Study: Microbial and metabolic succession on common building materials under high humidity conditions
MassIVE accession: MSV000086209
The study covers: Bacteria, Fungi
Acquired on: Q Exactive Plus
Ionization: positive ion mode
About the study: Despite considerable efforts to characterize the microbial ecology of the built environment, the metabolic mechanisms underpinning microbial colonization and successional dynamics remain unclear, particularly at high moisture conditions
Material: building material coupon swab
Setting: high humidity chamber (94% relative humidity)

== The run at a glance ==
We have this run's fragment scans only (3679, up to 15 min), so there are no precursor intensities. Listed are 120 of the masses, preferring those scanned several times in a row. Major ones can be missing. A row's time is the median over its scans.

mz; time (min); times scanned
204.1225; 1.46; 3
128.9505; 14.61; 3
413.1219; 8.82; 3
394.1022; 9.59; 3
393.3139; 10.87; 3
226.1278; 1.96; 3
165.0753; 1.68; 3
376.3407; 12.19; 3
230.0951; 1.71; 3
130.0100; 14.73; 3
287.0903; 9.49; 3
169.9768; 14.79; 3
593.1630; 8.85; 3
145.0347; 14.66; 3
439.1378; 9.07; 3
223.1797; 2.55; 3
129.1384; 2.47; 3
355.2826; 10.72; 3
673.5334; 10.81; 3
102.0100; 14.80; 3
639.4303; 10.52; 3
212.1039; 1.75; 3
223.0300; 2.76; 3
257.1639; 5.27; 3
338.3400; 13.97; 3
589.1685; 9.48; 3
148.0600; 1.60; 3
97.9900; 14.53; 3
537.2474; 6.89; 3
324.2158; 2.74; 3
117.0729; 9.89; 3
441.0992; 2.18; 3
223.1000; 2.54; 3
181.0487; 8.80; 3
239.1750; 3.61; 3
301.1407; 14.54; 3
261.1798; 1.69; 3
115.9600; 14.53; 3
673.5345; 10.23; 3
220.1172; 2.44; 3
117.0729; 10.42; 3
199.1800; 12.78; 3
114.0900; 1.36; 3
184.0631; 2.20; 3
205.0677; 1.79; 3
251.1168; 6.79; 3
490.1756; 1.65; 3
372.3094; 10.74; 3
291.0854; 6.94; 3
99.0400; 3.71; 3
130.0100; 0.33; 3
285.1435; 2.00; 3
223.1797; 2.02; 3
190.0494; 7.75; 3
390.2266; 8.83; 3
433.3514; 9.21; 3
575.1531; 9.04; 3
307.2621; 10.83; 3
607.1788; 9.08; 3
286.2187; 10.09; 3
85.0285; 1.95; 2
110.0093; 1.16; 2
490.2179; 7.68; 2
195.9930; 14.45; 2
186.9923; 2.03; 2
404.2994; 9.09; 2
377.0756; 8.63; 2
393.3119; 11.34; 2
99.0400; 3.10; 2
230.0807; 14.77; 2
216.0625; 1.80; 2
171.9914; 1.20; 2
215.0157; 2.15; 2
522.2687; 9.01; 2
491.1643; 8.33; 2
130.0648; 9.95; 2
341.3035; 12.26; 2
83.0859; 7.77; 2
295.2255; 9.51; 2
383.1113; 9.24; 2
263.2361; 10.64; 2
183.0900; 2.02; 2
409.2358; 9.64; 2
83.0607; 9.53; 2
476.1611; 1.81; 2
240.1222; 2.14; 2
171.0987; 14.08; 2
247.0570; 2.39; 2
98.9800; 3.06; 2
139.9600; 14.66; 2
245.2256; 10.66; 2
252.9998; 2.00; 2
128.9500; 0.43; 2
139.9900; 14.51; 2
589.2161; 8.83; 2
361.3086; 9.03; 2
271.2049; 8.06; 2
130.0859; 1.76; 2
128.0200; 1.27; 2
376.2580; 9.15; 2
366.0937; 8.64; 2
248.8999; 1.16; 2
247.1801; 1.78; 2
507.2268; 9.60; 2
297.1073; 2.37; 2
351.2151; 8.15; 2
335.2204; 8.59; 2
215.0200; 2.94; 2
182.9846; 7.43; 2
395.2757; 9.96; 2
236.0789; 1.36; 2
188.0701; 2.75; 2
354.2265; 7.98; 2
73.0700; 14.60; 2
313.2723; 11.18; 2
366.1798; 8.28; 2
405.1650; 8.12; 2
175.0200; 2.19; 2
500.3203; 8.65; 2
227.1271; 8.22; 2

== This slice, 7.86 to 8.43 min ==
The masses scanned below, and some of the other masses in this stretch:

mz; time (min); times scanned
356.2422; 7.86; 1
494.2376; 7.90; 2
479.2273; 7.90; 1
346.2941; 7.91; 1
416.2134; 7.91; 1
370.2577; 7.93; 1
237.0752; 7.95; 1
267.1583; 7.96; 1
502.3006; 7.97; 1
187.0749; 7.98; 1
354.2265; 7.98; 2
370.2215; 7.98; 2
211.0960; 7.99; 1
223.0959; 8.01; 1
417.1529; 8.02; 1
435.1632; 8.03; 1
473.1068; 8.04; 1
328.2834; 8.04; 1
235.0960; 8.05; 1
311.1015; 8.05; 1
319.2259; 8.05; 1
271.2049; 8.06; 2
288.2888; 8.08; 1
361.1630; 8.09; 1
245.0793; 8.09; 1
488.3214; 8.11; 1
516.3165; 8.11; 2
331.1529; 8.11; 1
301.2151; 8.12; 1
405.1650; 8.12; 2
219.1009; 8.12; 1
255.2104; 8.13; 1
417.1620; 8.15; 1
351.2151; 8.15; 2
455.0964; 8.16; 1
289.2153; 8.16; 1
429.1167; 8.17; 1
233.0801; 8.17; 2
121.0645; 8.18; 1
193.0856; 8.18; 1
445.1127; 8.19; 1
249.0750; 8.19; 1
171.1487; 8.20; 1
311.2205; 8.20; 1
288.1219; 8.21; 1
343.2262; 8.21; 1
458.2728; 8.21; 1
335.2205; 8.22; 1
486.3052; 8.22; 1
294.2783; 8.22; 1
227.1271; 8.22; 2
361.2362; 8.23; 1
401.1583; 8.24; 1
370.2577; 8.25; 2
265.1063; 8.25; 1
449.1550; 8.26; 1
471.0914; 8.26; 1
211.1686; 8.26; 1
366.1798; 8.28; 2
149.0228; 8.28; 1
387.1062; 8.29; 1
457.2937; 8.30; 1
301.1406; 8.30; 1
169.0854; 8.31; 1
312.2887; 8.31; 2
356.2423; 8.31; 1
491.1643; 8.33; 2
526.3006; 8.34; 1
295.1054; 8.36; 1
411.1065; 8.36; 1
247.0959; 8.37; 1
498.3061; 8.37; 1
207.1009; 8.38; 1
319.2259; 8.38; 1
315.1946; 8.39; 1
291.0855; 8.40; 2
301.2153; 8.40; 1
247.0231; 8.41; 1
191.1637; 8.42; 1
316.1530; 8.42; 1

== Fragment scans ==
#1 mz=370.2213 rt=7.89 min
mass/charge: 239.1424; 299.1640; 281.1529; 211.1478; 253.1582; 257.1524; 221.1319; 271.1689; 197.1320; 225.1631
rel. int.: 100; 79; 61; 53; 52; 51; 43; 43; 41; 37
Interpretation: Ion formula probably C19H32NO6+.
Annotated peaks: 197.1320 C15H17+ | 211.1478 C16H19+ | 221.1319 C17H17+ | 225.1631 C17H21+ | 239.1424 C17H19O+ | 253.1582 C18H21O+ | 257.1524 C17H21O2+ | 271.1689 C18H23O2+ | 281.1529 C19H21O2+ | 299.1640 C19H23O3+

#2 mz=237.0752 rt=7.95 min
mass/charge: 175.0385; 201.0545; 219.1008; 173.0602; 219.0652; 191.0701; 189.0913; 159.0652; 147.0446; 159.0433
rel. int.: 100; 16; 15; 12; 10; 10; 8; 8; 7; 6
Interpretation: Likely formula C12H12O5 ([M+H]+, ion C12H13O5+).
Annotated peaks: 147.0446 C9H7O2+ | 159.0433 C10H7O2+ | 173.0602 C11H9O2+ | 175.0385 C10H7O3+ | 191.0701 C11H11O3+ | 201.0545 C12H9O3+ | 219.0652 C12H11O4+

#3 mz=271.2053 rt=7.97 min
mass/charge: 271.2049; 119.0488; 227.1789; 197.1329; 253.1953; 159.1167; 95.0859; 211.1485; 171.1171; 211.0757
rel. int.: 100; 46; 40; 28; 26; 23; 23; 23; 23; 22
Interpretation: The ion is C19H27O+.
Annotated peaks: 95.0859 C7H11+ | 119.0488 C8H7O+ | 159.1167 C12H15+ | 171.1171 C13H15+ | 197.1329 C15H17+ | 211.1485 C16H19+ | 227.1789 C17H23+ | 253.1953 C19H25+ | 271.2049 precursor

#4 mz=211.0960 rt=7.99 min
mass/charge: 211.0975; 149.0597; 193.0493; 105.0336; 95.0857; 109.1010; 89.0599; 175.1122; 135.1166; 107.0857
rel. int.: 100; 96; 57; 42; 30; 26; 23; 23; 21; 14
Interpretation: Likely formula C11H14O4 ([M+H]+, ion C11H15O4+).
Candidates for C11H14O4 [M+H]+, with the chance of each: 0.33 2-(2-Hydroxyethoxy)ethyl benzoate, O=C(OCCOCCO)c1ccccc1 | 0.67 other
Annotated peaks: 89.0599 C4H9O2+ | 95.0857 C7H11+ | 105.0336 C7H5O+ | 107.0857 C8H11+ | 109.1010 C8H13+ | 149.0597 C9H9O2+ | 211.0975 precursor

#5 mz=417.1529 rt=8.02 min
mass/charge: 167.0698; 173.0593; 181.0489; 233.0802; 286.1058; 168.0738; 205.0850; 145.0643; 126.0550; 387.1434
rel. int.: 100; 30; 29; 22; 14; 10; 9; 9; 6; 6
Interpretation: The ion is C22H25O8+.
Candidates for C22H26O9 [M+H-H2O]+, with the chance of each: 0.34 Ciwujiatone, COc1cc(C(=O)C2COC(c3cc(OC)c(O)c(OC)c3)C2CO)cc(OC)c1O | 0.66 other
Annotated peaks: 145.0643 C10H9O+ | 167.0698 C9H11O3+ | 173.0593 C11H9O2+ | 181.0489 C9H9O4+ | 205.0850 C12H13O3+ | 233.0802 C13H13O4+ | 286.1058 C13H18O7+• | 387.1434 C21H23O7+

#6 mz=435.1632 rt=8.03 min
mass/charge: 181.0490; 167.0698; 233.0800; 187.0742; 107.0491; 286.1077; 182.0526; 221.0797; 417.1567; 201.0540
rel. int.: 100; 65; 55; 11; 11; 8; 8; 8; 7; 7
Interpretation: Likely formula C22H26O9 ([M+H]+, ion C22H27O9+).
Candidates for C22H26O9 [M+H]+, with the chance of each: 0.45 Ciwujiatone, COc1cc(C(=O)C2COC(c3cc(OC)c(O)c(OC)c3)C2CO)cc(OC)c1O | 0.03 COc1cc(C2OCC3C2COC3(O)c2cc(OC)c(O)c(OC)c2)cc(OC)c1O (in silico) | 0.52 other
Annotated peaks: 107.0491 C7H7O+ | 167.0698 C9H11O3+ | 181.0490 C9H9O4+ | 201.0540 C12H9O3+ | 233.0800 C13H13O4+

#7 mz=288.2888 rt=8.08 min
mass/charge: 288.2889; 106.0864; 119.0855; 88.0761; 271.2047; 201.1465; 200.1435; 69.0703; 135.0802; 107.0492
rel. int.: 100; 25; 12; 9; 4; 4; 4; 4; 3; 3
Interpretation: The ion is C17H38NO2+.
Annotated peaks: 69.0703 C5H9+ | 88.0761 C4H10NO+ | 106.0864 C4H12NO2+ | 288.2889 precursor

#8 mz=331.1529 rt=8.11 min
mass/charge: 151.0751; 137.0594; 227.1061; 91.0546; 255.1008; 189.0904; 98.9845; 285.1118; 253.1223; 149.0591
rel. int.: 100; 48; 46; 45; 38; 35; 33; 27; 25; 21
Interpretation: The ion is C19H23O5+.
Annotated peaks: 91.0546 C7H7+ | 137.0594 C8H9O2+ | 149.0591 C9H9O2+ | 151.0751 C9H11O2+ | 189.0904 C12H13O2+ | 227.1061 C15H15O2+ | 253.1223 C17H17O2+ | 255.1008 C16H15O3+ | 285.1118 C17H17O4+

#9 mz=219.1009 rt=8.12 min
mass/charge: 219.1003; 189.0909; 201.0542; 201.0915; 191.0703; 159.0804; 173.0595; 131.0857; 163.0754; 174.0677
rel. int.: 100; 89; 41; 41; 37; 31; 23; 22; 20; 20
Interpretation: The ion is C13H15O3+.
Annotated peaks: 131.0857 C10H11+ | 159.0804 C11H11O+ | 163.0754 C10H11O2+ | 173.0595 C11H9O2+ | 174.0677 C11H10O2+• | 189.0909 C12H13O2+ | 191.0703 C11H11O3+ | 201.0915 C13H13O2+ | 219.1003 precursor

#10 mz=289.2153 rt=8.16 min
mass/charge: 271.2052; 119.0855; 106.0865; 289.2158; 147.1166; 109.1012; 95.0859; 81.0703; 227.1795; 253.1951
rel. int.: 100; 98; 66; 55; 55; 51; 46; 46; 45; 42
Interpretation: The ion is C19H29O2+.
Annotated peaks: 81.0703 C6H9+ | 95.0859 C7H11+ | 109.1012 C8H13+ | 119.0855 C9H11+ | 147.1166 C11H15+ | 227.1795 C17H23+ | 253.1951 C19H25+ | 271.2052 C19H27O+ | 289.2158 precursor

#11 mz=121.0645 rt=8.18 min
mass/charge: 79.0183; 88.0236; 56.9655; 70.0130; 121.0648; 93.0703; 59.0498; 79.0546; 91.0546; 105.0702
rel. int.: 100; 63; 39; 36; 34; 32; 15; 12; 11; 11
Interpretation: The ion is C8H9O+.

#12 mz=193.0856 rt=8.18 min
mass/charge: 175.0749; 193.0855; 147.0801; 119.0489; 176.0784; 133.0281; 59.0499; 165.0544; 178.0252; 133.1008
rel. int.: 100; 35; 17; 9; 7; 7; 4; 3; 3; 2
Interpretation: Likely formula C11H12O3 ([M+H]+, ion C11H13O3+).
Annotated peaks: 119.0489 C8H7O+ | 133.0281 C8H5O2+ | 147.0801 C10H11O+ | 175.0749 C11H11O2+ | 193.0855 precursor

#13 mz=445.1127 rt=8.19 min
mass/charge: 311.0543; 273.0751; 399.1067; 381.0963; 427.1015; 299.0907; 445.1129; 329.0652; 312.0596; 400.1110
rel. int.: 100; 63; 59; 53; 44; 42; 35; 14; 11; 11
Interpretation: Likely formula C22H20O10 ([M+H]+, ion C22H21O10+).
Annotated peaks: 273.0751 C15H13O5+ | 299.0907 C17H15O5+ | 311.0543 C17H11O6+ | 329.0652 C17H13O7+ | 381.0963 C21H17O7+ | 399.1067 C21H19O8+ | 427.1015 C22H19O9+ | 445.1129 precursor

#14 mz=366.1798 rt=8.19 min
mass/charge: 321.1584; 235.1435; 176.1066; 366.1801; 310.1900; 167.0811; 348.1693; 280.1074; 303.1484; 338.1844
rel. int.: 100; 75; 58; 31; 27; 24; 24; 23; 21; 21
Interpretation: Putatively Brevianamide A (C21H23N3O3, [M+H]+): CC1(C)C2CC34CCCN3C(=O)C2(CC12Nc1ccccc1C2=O)NC4=O.
Annotated peaks: 167.0811 C8H11N2O2+ | 176.1066 C11H14NO+ | 235.1435 C13H19N2O2+ | 280.1074 C16H14N3O2+ | 303.1484 C20H19N2O+ | 310.1900 C19H24N3O+ | 321.1584 C20H21N2O2+ | 348.1693 C21H22N3O2+ | 366.1801 precursor

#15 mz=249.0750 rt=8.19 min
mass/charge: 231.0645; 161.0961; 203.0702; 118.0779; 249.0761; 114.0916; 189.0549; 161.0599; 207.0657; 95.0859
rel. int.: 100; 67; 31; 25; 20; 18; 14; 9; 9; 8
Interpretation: The ion is C13H13O5+.
Annotated peaks: 118.0779 C9H10+• | 161.0599 C10H9O2+ | 161.0961 C11H13O+ | 189.0549 C11H9O3+ | 203.0702 C12H11O3+ | 207.0657 C11H11O4+ | 231.0645 C13H11O4+ | 249.0761 precursor

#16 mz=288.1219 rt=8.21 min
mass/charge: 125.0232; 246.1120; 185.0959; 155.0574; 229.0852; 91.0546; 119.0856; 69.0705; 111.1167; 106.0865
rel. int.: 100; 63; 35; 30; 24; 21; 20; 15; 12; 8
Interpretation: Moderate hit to Pyrophen, COc1cc(C(Cc2ccccc2)NC(C)=O)oc(=O)c1; C16H17NO4 as [M+H]+. The formula is firmer than the structure.
Annotated peaks: 91.0546 C7H7+ | 125.0232 C6H5O3+ | 155.0574 C7H9NO3+• | 185.0959 C13H13O+ | 229.0852 C14H13O3+ | 246.1120 C14H16NO3+

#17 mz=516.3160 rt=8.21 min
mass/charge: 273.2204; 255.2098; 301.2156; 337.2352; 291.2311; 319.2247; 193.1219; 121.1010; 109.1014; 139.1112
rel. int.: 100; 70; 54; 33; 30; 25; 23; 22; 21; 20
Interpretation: Likely formula C26H42O9 ([M+NH4]+, ion C26H46NO9+).
Annotated peaks: 109.1014 C8H13+ | 121.1010 C9H13+ | 139.1112 C9H15O+ | 193.1219 C12H17O2+ | 255.2098 C19H27+ | 273.2204 C19H29O+ | 291.2311 C19H31O2+

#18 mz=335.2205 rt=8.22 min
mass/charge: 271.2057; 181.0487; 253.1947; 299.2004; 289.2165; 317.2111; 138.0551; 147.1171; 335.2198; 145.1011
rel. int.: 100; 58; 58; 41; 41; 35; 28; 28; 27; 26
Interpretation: The ion is C20H31O4+.
Annotated peaks: 145.1011 C11H13+ | 147.1171 C11H15+ | 181.0487 C9H9O4+ | 253.1947 C19H25+ | 271.2057 C19H27O+ | 289.2165 C19H29O2+ | 299.2004 C20H27O2+ | 317.2111 C20H29O3+ | 335.2198 precursor

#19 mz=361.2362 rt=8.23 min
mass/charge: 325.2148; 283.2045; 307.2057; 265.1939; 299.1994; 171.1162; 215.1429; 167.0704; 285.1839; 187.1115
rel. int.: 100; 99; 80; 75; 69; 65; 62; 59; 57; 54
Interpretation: The ion is C22H33O4+.
Annotated peaks: 167.0704 C9H11O3+ | 171.1162 C13H15+ | 187.1115 C13H15O+ | 215.1429 C15H19O+ | 265.1939 C20H25+ | 283.2045 C20H27O+ | 285.1839 C19H25O2+ | 299.1994 C20H27O2+ | 307.2057 C22H27O+ | 325.2148 C22H29O2+

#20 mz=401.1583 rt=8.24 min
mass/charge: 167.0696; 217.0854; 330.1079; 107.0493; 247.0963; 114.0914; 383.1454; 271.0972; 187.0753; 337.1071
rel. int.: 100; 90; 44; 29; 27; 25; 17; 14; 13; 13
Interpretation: The ion is C22H25O7+.
Annotated peaks: 107.0493 C7H7O+ | 167.0696 C9H11O3+ | 187.0753 C12H11O2+ | 217.0854 C13H13O3+ | 247.0963 C14H15O4+ | 271.0972 C16H15O4+ | 337.1071 C20H17O5+

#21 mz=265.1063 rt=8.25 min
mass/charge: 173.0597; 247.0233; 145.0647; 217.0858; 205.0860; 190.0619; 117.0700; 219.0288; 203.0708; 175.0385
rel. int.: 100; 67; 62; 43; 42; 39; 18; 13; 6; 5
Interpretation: The ion is C14H17O5+.
Annotated peaks: 117.0700 C9H9+ | 145.0647 C10H9O+ | 173.0597 C11H9O2+ | 175.0385 C10H7O3+ | 190.0619 C11H10O3+• | 203.0708 C12H11O3+ | 205.0860 C12H13O3+ | 217.0858 C13H13O3+

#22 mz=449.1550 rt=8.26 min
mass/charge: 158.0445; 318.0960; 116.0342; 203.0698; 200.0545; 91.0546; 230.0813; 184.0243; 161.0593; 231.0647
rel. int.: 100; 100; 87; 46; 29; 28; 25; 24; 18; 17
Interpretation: Fragments with one fitting formula: 116.0342 C4H6NO3+, 91.0546 C7H7+. Possible markers: 91.0546 (benzyl or tropylium). Tentative formulas, best first: C21H25N2O9+, score 0.28. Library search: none.

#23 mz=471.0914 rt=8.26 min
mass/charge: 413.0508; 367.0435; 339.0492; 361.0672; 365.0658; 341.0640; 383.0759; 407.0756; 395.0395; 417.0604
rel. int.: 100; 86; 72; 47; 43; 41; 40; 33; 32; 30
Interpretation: Likely formula C23H18O11 ([M+H]+, ion C23H19O11+).
Annotated peaks: 339.0492 C18H11O7+ | 341.0640 C18H13O7+ | 365.0658 C20H13O7+ | 367.0435 C19H11O8+ | 383.0759 C20H15O8+ | 395.0395 C20H11O9+ | 407.0756 C22H15O8+ | 413.0508 C20H13O10+ | 417.0604 C23H13O8+

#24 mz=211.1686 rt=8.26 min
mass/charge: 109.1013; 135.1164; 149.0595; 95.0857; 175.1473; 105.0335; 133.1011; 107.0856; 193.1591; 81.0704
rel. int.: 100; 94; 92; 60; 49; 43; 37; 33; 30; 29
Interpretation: The ion is C13H23O2+.
Annotated peaks: 81.0704 C6H9+ | 95.0857 C7H11+ | 107.0856 C8H11+ | 109.1013 C8H13+ | 133.1011 C10H13+ | 135.1164 C10H15+ | 175.1473 C13H19+ | 193.1591 C13H21O+

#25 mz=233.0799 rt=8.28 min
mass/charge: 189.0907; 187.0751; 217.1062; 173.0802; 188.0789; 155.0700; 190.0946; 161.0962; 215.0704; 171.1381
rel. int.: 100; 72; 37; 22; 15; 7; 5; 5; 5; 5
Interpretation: The ion is C13H13O4+.
Annotated peaks: 161.0962 C11H13O+ | 187.0751 C12H11O2+ | 189.0907 C12H13O2+ | 215.0704 C13H11O3+

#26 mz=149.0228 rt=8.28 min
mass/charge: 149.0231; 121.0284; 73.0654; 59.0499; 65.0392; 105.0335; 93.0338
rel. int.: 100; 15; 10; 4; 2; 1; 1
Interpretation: The ion is C8H5O3+. Possibly formed in the source.
Annotated peaks: 65.0392 C5H5+ | 93.0338 C6H5O+ | 105.0335 C7H5O+ | 121.0284 C7H5O2+ | 149.0231 precursor

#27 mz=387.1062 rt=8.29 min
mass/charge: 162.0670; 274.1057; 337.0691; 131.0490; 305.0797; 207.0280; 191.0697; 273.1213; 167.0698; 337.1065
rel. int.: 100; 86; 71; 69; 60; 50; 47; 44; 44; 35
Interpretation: [M+H]+ of C20H18O8; a weak lead is Cleomiscosin B, COc1cc(C2Oc3c(c(OC)cc4ccc(=O)oc34)OC2CO)ccc1O or something close to it. Class: Coumarinolignans.
Candidates for C20H18O8 [M+H]+, with the chance of each: 0.15 Cleomiscosin B, COc1cc(C2Oc3c(c(OC)cc4ccc(=O)oc34)OC2CO)ccc1O | 0.10 Cleomiscosin A, COc1cc(C2Oc3c(OC)cc4ccc(=O)oc4c3OC2CO)ccc1O | 0.75 other
Annotated peaks: 131.0490 C9H7O+ | 162.0670 C10H10O2+• | 167.0698 C9H11O3+ | 191.0697 C11H11O3+ | 207.0280 C10H7O5+ | 305.0797 C19H13O4+ | 337.0691 C19H13O6+

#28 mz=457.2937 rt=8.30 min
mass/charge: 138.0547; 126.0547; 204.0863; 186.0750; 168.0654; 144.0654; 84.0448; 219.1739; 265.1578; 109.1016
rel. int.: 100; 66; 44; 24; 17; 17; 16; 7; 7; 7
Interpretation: Fragments with one fitting formula: 144.0654 C6H10NO3+, 109.1016 C8H13+, 84.0448 C4H6NO+. Possible markers: 84.0448 (glutamate or glutamine fragment). Formula: undetermined. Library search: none.

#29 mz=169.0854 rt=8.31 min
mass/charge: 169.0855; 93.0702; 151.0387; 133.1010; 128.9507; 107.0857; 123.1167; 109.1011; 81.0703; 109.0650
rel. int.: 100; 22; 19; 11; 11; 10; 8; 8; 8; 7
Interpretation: Likely formula C9H12O3 ([M+H]+, ion C9H13O3+).
Annotated peaks: 81.0703 C6H9+ | 93.0702 C7H9+ | 107.0857 C8H11+ | 109.0650 C7H9O+ | 169.0855 precursor

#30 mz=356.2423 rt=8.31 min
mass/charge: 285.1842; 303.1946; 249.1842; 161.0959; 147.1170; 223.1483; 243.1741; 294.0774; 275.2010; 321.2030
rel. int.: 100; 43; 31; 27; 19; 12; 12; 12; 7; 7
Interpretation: Likely formula C19H30O5 ([M+NH4]+, ion C19H34NO5+).
Candidates for C19H30O5 [M+NH4]+, with the chance of each: 0.08 CCCCC(O)C=CC1C(O)CC(=O)C1CC=CCCCC(=O)O | 0.05 CC1(C2CCC3(C)C(O)CCC3C2CC(=O)O)CCC(O)CC1=O | 0.87 other
Annotated peaks: 147.1170 C11H15+ | 161.0959 C11H13O+ | 223.1483 C17H19+ | 243.1741 C17H23O+ | 249.1842 C16H25O2+ | 275.2010 C18H27O2+ | 285.1842 C19H25O2+ | 303.1946 C19H27O3+

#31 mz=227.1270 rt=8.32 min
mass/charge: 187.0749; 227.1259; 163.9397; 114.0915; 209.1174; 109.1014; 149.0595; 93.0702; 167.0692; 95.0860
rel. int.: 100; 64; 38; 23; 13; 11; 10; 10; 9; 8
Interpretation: Losses from the precursor: H2O to 209.1174. Fragments with one fitting formula: 109.1014 C8H13+, 95.0860 C7H11+, 93.0702 C7H9+. Formula: undetermined. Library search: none.

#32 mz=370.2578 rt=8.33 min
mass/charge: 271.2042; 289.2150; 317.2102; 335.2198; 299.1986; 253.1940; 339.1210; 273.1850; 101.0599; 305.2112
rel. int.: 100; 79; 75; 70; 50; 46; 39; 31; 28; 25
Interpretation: Likely formula C20H32O5 ([M+NH4]+, ion C20H36NO5+). Class: Prenol lipids.
Annotated peaks: 101.0599 C5H9O2+ | 253.1940 C19H25+ | 273.1850 C18H25O2+ | 289.2150 C19H29O2+ | 305.2112 C19H29O3+ | 317.2102 C20H29O3+

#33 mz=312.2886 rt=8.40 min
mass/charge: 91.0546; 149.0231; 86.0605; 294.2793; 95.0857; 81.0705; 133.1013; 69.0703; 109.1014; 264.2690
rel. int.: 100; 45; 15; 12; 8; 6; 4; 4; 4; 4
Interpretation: The ion is C19H38NO2+. This scan alone may not settle the call.
Annotated peaks: 69.0703 C5H9+ | 81.0705 C6H9+ | 86.0605 C4H8NO+ | 91.0546 C7H7+ | 95.0857 C7H11+ | 133.1013 C10H13+ | 294.2793 C19H36NO+

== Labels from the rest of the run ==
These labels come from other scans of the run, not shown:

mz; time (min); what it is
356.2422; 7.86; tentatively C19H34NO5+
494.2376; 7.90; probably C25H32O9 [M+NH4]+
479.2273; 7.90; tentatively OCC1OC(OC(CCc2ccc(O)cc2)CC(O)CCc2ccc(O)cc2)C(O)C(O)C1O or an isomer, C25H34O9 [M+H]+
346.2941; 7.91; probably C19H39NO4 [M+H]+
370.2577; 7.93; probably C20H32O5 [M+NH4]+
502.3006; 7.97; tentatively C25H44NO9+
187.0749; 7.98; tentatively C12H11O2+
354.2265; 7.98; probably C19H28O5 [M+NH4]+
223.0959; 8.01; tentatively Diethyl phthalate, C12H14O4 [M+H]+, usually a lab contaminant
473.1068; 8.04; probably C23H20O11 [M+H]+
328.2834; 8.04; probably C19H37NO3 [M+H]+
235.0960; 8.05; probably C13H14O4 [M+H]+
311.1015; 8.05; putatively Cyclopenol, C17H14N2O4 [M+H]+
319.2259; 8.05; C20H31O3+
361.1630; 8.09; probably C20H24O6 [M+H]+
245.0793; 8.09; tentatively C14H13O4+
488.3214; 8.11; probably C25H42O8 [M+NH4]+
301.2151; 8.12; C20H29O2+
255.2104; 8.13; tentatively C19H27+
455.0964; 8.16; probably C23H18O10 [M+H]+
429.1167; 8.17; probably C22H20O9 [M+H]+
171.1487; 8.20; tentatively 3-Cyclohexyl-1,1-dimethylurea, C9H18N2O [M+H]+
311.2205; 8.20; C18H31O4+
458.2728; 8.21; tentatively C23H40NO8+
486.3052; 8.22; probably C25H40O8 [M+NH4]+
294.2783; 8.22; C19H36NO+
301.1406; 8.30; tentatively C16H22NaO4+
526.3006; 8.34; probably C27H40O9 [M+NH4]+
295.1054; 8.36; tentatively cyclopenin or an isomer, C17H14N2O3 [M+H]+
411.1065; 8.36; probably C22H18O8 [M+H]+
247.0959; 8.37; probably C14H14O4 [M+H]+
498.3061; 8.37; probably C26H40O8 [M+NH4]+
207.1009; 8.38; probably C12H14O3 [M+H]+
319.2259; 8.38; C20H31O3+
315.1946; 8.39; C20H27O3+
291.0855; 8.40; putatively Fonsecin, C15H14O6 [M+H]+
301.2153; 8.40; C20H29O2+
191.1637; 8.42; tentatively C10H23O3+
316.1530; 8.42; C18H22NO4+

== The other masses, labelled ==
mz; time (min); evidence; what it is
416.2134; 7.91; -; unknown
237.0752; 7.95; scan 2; probably C12H12O5 [M+H]+
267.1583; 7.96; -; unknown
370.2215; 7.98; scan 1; tentatively C19H32NO6+
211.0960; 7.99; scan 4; probably C11H14O4 [M+H]+
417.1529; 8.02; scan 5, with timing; probably [M+H-H2O]+ of the molecule that gives 435.1632 (C22H26O9)
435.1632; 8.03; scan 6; probably C22H26O9 [M+H]+
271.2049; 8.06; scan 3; C19H27O+
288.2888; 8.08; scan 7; C17H38NO2+
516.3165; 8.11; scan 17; probably C26H42O9 [M+NH4]+
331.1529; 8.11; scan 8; C19H23O5+
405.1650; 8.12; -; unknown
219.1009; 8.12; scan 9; C13H15O3+
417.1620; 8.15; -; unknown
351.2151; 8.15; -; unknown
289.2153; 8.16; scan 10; C19H29O2+
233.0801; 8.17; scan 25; C13H13O4+
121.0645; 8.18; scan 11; probably C8H9O+
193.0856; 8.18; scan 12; probably C11H12O3 [M+H]+
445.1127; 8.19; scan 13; probably C22H20O10 [M+H]+
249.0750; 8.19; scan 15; C13H13O5+
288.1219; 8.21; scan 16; tentatively Pyrophen or an isomer, C16H17NO4 [M+H]+
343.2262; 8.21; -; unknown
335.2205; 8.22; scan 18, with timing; probably [M+H-H2O]+ of the molecule that gives 370.2577 (C20H32O5)
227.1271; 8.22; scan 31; unknown
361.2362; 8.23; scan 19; C22H33O4+
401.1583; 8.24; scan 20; C22H25O7+
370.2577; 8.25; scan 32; probably C20H32O5 [M+NH4]+
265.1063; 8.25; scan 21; C14H17O5+
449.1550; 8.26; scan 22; unknown
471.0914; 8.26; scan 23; probably C23H18O11 [M+H]+
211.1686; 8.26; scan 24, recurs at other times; C13H23O2+ (perhaps background, or a peak's tail)
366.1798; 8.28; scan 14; putatively Brevianamide A, C21H23N3O3 [M+H]+
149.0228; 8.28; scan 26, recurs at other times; C8H5O3+ (perhaps background, or a peak's tail)
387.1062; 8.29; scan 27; tentatively Cleomiscosin B or an isomer, C20H18O8 [M+H]+
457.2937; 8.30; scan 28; unknown
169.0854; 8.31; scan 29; probably C9H12O3 [M+H]+
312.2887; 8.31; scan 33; probably C19H38NO2+
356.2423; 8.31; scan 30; probably C19H30O5 [M+NH4]+
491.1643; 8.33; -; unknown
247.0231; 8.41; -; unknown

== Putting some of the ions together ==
- At 8.03 min, 2 masses probably come from one molecule, C22H26O9: 435.1632 [M+H]+ and 417.1529 [M+H-H2O]+.
- At 8.25 min, 2 masses probably come from one molecule, C20H32O5: 370.2577 [M+NH4]+ and 335.2205 [M+H-H2O]+.